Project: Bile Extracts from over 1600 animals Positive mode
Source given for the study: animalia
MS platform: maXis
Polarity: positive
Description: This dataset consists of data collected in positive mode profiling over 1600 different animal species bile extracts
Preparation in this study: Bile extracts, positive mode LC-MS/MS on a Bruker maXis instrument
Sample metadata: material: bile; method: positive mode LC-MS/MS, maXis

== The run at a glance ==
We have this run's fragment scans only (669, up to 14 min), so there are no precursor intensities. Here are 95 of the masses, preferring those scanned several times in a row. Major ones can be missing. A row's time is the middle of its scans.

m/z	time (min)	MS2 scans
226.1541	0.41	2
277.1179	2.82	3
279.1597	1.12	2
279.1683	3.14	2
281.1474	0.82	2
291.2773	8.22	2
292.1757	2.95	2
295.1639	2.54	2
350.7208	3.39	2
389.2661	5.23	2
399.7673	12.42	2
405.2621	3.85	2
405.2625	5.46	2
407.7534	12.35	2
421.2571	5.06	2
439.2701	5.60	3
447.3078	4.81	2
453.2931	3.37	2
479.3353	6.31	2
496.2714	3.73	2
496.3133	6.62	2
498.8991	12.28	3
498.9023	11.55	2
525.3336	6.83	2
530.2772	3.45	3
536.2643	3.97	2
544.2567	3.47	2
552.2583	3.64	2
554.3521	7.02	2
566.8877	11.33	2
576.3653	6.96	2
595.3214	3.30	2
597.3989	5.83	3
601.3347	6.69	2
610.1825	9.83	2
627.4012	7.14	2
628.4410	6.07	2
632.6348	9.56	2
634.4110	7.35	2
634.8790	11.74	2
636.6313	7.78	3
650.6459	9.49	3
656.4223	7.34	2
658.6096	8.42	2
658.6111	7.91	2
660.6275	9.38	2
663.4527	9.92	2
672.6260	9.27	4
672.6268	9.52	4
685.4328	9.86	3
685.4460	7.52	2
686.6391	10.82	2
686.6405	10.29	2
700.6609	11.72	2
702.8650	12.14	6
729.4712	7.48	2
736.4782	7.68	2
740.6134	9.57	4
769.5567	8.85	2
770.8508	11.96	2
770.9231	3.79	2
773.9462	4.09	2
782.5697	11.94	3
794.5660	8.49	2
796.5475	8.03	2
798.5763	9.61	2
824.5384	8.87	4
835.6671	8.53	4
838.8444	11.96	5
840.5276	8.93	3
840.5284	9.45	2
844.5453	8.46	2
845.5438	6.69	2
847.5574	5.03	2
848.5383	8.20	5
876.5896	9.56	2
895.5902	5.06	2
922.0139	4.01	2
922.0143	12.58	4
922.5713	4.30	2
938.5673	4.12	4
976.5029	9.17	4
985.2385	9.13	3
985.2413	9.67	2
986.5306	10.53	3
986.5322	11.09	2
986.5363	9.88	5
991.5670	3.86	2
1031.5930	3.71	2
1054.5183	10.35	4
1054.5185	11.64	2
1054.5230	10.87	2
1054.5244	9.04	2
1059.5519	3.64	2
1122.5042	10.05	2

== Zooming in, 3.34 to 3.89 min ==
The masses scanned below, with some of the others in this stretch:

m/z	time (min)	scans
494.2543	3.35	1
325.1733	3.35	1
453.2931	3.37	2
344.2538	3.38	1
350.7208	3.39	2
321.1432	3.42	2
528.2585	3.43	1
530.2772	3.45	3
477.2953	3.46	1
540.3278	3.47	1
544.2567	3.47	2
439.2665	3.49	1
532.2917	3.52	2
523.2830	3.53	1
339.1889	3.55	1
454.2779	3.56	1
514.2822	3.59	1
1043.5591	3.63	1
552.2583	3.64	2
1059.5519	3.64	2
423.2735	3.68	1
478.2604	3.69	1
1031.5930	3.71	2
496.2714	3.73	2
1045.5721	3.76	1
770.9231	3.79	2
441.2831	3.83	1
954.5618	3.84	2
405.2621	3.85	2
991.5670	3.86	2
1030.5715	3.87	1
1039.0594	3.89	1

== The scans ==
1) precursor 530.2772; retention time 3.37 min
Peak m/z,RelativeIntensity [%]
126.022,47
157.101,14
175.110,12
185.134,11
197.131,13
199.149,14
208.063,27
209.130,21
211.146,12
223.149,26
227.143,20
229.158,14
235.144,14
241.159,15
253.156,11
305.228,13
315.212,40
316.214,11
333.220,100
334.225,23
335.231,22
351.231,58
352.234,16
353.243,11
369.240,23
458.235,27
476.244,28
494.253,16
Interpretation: C26H44NO8S+; most likely C26H43NO8S as [M+H]+. No structure assigned. Estimated probability 0.93. Likely class: Steroids and steroid derivatives.
Annotated peaks: 126.022: C2H8NO3S+; 157.101: C12H13+; 175.110: C12H15O+; 197.131: C15H17+; 199.149: C15H19+; 208.063: C7H14NO4S+; 209.130: C16H17+; 211.146: C16H19+; 227.143: C16H19O+; 229.158: C16H21O+; 253.156: C18H21O+; 333.220: C24H29O+; 353.243: C24H33O2+; 369.240: C24H33O3+; 458.235: C26H36NO4S+; 476.244: C26H38NO5S+; 494.253: C26H40NO6S+

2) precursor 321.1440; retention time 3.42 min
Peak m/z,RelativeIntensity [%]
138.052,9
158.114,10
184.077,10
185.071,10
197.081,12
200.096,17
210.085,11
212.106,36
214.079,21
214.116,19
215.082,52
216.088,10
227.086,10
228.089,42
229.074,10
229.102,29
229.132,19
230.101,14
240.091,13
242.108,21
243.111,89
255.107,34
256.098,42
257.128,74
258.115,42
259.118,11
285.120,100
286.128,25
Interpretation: Best ion formula, uncertain: C16H21N2O5+. This ion alone may not settle the call. Estimated probability 0.63.
Annotated peaks: 184.077: C12H10NO+; 185.071: C11H9N2O+; 197.081: C10H13O4+; 212.106: C14H14NO+; 215.082: C12H11N2O2+; 229.132: C14H17N2O+; 230.101: C10H16NO5+; 243.111: C14H15N2O2+; 256.098: C15H14NO3+; 257.128: C15H17N2O2+; 258.115: C15H16NO3+; 285.120: C16H17N2O3+

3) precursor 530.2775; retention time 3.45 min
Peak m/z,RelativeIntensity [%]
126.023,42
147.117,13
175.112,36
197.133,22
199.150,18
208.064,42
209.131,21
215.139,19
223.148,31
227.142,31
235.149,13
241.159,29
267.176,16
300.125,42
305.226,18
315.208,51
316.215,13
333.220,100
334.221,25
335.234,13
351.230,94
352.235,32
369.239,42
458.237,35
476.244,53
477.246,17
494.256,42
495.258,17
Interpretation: C26H44NO8S+; most likely C26H43NO8S as [M+H]+. No structure assigned. Estimated probability 0.92. Likely class: Steroids and steroid derivatives.
Annotated peaks: 126.023: C2H8NO3S+; 147.117: C11H15+; 175.112: C12H15O+; 197.133: C15H17+; 208.064: C7H14NO4S+; 209.131: C16H17+; 223.148: C17H19+; 227.142: C16H19O+; 300.125: C14H22NO4S+; 315.208: C24H27+; 333.220: C24H29O+; 335.234: C24H31O+; 351.230: C24H31O2+; 369.239: C24H33O3+; 458.237: C26H36NO4S+; 476.244: C26H38NO5S+; 494.256: C26H40NO6S+

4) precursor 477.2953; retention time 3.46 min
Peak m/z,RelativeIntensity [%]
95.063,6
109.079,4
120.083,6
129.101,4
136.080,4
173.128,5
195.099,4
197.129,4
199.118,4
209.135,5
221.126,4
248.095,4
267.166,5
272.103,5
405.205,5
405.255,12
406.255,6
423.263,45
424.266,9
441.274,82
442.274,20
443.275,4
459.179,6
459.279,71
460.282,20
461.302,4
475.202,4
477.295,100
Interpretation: Neutral losses: 2 H2O to 441.274, 3 H2O to 423.263.

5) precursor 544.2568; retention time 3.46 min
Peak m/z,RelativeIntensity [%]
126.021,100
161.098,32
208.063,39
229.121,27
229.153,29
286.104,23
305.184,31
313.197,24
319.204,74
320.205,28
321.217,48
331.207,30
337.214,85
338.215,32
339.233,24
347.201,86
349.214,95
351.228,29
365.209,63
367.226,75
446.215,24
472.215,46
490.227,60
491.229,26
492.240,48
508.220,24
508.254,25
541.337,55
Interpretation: Best ion formula, uncertain: C26H42NO9S+. Estimated probability 0.53.
Annotated peaks: 126.021: C2H8NO3S+; 161.098: C8H17OS+; 208.063: C7H14NO4S+; 229.121: C15H17O2+; 319.204: C23H27O+; 321.217: C23H29O+; 337.214: C23H29O2+; 349.214: C24H29O2+; 351.228: C24H31O2+; 365.209: C24H29O3+; 472.215: C26H34NO5S+; 490.227: C26H36NO6S+

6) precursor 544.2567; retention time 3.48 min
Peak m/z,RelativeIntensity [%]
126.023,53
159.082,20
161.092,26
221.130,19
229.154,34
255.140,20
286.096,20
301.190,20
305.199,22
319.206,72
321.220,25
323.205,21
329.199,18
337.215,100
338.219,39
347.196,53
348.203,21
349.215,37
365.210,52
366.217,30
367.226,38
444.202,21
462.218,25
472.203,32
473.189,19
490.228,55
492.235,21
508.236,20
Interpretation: Best ion formula, uncertain: C26H42NO9S+. Estimated probability 0.55.
Annotated peaks: 126.023: C2H8NO3S+; 159.082: C11H11O+; 221.130: C17H17+; 286.096: C9H20NO7S+; 337.215: C23H29O2+; 347.196: C24H27O2+; 462.218: C21H36NO8S+; 472.203: C22H34NO8S+; 490.228: C26H36NO6S+; 508.236: C26H38NO7S+

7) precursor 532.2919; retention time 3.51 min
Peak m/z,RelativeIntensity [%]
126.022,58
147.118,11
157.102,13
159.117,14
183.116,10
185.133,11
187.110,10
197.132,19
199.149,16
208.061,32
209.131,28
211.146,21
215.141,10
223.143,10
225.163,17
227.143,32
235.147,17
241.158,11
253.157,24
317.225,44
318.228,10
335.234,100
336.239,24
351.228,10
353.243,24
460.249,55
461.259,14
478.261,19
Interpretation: Level 3: related to the [M+H]+ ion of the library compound, CC(CCC(=O)NCCS(=O)(=O)O)C1CCC2C3C(O)CC4CC(=O)CCC4(C)C3CC(O)C12C, with +H2O (+18.0106 Da). Ion formula C26H46NO8S+. Reads as water added: a hydrated form, or a less dehydrated ion of the same compound. The formula is firmer than the structure.
Annotated peaks: 126.022: C2H8NO3S+; 157.102: C12H13+; 159.117: C12H15+; 183.116: C14H15+; 185.133: C14H17+; 187.110: C13H15O+; 197.132: C15H17+; 208.061: C10H10NO4+; 209.131: C16H17+; 211.146: C16H19+; 215.141: C15H19O+; 225.163: C17H21+; 227.143: C16H19O+; 235.147: C18H19+; 241.158: C17H21O+; 253.157: C18H21O+; 317.225: C24H29+; 335.234: C24H31O+; 353.243: C24H33O2+; 460.249: C26H38NO4S+; 461.259: C23H41O7S+; 478.261: C26H40NO5S+

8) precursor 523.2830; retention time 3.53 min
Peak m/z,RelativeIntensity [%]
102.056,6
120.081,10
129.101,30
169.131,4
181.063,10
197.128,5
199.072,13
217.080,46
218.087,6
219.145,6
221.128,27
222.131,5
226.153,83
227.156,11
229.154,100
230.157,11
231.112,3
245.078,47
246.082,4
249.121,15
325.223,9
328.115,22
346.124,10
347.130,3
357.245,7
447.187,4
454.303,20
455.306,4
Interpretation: Tentative formulas, best first: C27H43N2O6S+ 0.10. Small ions: 102.056 C4H8NO2+.

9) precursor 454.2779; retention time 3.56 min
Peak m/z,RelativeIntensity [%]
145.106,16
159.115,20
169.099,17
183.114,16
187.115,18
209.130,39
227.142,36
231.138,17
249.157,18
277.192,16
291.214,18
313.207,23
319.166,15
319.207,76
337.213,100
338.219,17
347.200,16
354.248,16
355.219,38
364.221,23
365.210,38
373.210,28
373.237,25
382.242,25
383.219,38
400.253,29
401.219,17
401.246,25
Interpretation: Best ion formula, uncertain: C24H40NO7+. Estimated probability 0.57.
Annotated peaks: 159.115: C12H15+; 169.099: C13H13+; 209.130: C16H17+; 227.142: C16H19O+; 231.138: C15H19O2+; 277.192: C21H25+; 291.214: C15H31O5+; 319.207: C23H27O+; 337.213: C23H29O2+; 354.248: C16H36NO7+; 365.210: C24H29O3+; 373.237: C23H33O4+; 383.219: C24H31O4+

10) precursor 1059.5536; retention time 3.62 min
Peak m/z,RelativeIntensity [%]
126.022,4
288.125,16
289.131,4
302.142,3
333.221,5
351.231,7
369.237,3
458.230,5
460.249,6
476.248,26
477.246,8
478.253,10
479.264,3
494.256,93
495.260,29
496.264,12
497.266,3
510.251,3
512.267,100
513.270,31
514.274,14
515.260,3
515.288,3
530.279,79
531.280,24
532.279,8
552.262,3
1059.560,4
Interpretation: Best ion formula, uncertain: C52H87N2O16S2+. This ion alone may not settle the call. Estimated probability 0.84.
Annotated peaks: 458.230: C29H32NO4+; 1059.560: C52H87N2O16S2+ precursor

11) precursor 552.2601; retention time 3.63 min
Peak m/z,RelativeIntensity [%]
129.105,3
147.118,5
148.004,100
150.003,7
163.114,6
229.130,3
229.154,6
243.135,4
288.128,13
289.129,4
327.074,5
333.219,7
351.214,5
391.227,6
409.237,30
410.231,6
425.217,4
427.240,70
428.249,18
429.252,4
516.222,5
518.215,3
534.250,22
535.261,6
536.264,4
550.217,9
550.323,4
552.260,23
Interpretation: Composition C26H43NNaO8S+; not identified further. Estimated probability 0.98. Likely class: Steroids and steroid derivatives.
Annotated peaks: 147.118: C11H15+; 150.003: C3H4NO6+; 163.114: C8H19OS+; 229.154: C14H22NaO+; 288.128: C13H22NO4S+; 428.249: C22H38NO5S+; 534.250: C26H41NNaO7S+; 552.260: C26H43NNaO8S+ precursor

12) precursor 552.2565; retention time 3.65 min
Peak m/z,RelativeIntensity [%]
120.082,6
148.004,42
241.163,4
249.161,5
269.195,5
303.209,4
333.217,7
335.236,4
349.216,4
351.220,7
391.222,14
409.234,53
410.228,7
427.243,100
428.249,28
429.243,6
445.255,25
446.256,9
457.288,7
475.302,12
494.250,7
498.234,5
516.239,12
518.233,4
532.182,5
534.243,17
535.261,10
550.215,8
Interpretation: Composition C26H43NNaO8S+; not identified further. Estimated probability 0.96. Likely class: Steroids and steroid derivatives.
Annotated peaks: 120.082: C8H10N+; 241.163: C14H25OS+; 269.195: C16H29OS+; 427.243: C24H36NaO5+; 428.249: C22H38NO5S+; 457.288: C26H42NaO5+; 534.243: C26H41NNaO7S+

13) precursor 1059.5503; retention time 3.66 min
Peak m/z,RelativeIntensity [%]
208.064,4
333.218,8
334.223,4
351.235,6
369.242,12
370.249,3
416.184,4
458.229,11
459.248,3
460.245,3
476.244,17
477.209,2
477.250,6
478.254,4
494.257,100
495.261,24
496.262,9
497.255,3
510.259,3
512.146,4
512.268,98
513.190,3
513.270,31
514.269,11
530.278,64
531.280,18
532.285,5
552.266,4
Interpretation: Composition C52H87N2O16S2+; not identified further. Estimated probability 0.93. Likely class: Steroids and steroid derivatives. This ion alone may not settle the call.
Annotated peaks: 208.064: C7H14NO4S+; 458.229: C29H32NO4+

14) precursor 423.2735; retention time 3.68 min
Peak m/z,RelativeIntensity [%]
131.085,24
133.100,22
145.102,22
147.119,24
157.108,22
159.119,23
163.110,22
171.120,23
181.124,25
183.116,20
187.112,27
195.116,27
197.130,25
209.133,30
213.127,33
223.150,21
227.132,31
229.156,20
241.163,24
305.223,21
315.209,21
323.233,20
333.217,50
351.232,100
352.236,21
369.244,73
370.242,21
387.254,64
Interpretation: Best ion formula, uncertain: C24H39O6+. Estimated probability 0.69. Likely class: Steroids and steroid derivatives.
Annotated peaks: 131.085: C10H11+; 133.100: C10H13+; 145.102: C11H13+; 163.110: C11H15O+; 181.124: C11H17O2+; 183.116: C14H15+; 187.112: C13H15O+; 195.116: C15H15+; 209.133: C16H17+; 213.127: C15H17O+; 223.150: C17H19+; 229.156: C16H21O+; 305.223: C23H29+; 323.233: C23H31O+; 333.217: C24H29O+; 351.232: C24H31O2+; 369.244: C24H33O3+; 387.254: C24H35O4+

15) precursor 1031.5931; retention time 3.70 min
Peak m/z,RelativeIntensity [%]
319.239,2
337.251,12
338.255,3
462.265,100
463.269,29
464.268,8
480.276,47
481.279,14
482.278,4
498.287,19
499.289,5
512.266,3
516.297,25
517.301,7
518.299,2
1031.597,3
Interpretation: Composition C52H91N2O14S2+; not identified further. Estimated probability 1.00. Likely class: Steroids and steroid derivatives.

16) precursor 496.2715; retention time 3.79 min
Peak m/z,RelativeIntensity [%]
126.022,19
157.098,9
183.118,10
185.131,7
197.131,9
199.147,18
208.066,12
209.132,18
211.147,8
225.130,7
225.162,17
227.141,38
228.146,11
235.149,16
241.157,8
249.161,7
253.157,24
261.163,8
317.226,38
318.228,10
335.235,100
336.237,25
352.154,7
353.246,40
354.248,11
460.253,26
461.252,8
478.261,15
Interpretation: Composition C26H42NO6S+; not identified further. Estimated probability 1.00. Likely class: Steroids and steroid derivatives.
Annotated peaks: 126.022: C2H8NO3S+; 185.131: C14H17+; 197.131: C15H17+; 199.147: C15H19+; 209.132: C16H17+; 211.147: C16H19+; 225.162: C17H21+; 227.141: C16H19O+; 241.157: C17H21O+; 249.161: C19H21+; 253.157: C18H21O+; 261.163: C20H21+; 335.235: C24H31O+; 352.154: C18H26NO4S+; 353.246: C24H33O2+; 460.253: C26H38NO4S+; 478.261: C26H40NO5S+

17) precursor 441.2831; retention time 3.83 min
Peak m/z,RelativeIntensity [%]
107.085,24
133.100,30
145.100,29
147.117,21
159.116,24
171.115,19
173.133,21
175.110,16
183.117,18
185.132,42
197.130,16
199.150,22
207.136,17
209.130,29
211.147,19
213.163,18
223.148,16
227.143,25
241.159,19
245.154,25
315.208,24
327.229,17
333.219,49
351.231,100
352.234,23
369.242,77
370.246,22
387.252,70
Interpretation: Best ion formula, uncertain: C24H41O7+. Estimated probability 0.55. Likely class: Steroids and steroid derivatives.
Annotated peaks: 107.085: C8H11+; 133.100: C10H13+; 145.100: C11H13+; 147.117: C11H15+; 159.116: C12H15+; 171.115: C13H15+; 173.133: C13H17+; 175.110: C12H15O+; 183.117: C14H15+; 185.132: C14H17+; 197.130: C15H17+; 199.150: C15H19+; 207.136: C13H19O2+; 209.130: C16H17+; 211.147: C16H19+; 213.163: C16H21+; 223.148: C17H19+; 227.143: C16H19O+; 241.159: C17H21O+; 327.229: C22H31O2+; 351.231: C24H31O2+; 369.242: C24H33O3+; 387.252: C24H35O4+

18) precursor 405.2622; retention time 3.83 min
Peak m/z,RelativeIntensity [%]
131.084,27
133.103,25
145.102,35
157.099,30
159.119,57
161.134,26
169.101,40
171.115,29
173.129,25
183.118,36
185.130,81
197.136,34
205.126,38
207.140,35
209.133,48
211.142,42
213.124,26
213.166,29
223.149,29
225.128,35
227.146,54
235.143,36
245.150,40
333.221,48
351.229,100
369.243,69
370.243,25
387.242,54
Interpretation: C24H37O5+; most likely C24H36O5 as [M+H]+. No structure assigned. Estimated probability 0.72. Likely class: Steroids and steroid derivatives.
Annotated peaks: 131.084: C10H11+; 145.102: C11H13+; 161.134: C12H17+; 169.101: C13H13+; 171.115: C13H15+; 183.118: C14H15+; 207.140: C13H19O2+; 209.133: C16H17+; 213.166: C16H21+; 245.150: C16H21O2+; 333.221: C24H29O+; 351.229: C24H31O2+; 369.243: C24H33O3+

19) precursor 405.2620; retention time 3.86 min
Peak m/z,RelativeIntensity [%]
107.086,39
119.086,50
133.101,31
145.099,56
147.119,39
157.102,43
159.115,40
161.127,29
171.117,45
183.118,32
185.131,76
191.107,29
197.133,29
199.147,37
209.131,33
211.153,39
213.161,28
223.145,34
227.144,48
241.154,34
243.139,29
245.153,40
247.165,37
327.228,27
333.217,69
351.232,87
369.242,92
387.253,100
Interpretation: Level 3: related to the [M+H]+ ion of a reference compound, CC(CCC(=O)O)C1CCC2C3C(=O)CC4CC(=O)CCC4(C)C3CCC12C, with +O (+15.9949 Da). Formula C24H36O5, [M+H]+. Suggests an extra oxygen (hydroxylated or oxidized form). The link is tentative.
Annotated peaks: 107.086: C8H11+; 119.086: C9H11+; 133.101: C10H13+; 157.102: C12H13+; 159.115: C12H15+; 171.117: C13H15+; 183.118: C14H15+; 185.131: C14H17+; 191.107: C12H15O2+; 197.133: C15H17+; 199.147: C15H19+; 209.131: C16H17+; 213.161: C16H21+; 227.144: C16H19O+; 243.139: C16H19O2+; 245.153: C16H21O2+; 333.217: C24H29O+; 351.232: C24H31O2+; 369.242: C24H33O3+; 387.253: C24H35O4+

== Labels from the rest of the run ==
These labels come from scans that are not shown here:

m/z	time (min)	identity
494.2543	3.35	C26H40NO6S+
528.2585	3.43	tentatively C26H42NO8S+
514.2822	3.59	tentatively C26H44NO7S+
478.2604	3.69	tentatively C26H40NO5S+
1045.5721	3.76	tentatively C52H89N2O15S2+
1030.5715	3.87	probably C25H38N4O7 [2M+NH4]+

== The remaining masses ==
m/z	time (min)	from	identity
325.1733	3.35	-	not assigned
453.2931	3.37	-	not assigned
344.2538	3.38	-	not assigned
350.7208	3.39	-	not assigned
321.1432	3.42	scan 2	tentatively C16H21N2O5+
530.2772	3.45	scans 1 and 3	probably C26H43NO8S [M+H]+
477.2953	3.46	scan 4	not assigned
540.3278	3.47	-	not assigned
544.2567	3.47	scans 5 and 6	tentatively C26H42NO9S+
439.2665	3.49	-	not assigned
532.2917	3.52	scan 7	C26H46NO8S+
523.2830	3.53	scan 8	not assigned
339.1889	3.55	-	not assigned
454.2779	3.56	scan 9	tentatively C24H40NO7+
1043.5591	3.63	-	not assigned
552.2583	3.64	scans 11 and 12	C26H43NNaO8S+
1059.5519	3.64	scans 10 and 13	tentatively C52H87N2O16S2+
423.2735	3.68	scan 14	tentatively C24H39O6+
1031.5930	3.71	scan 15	C52H91N2O14S2+
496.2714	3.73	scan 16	C26H42NO6S+
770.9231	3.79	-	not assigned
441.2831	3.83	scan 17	tentatively C24H41O7+
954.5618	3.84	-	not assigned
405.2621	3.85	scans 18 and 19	probably C24H36O5 [M+H]+
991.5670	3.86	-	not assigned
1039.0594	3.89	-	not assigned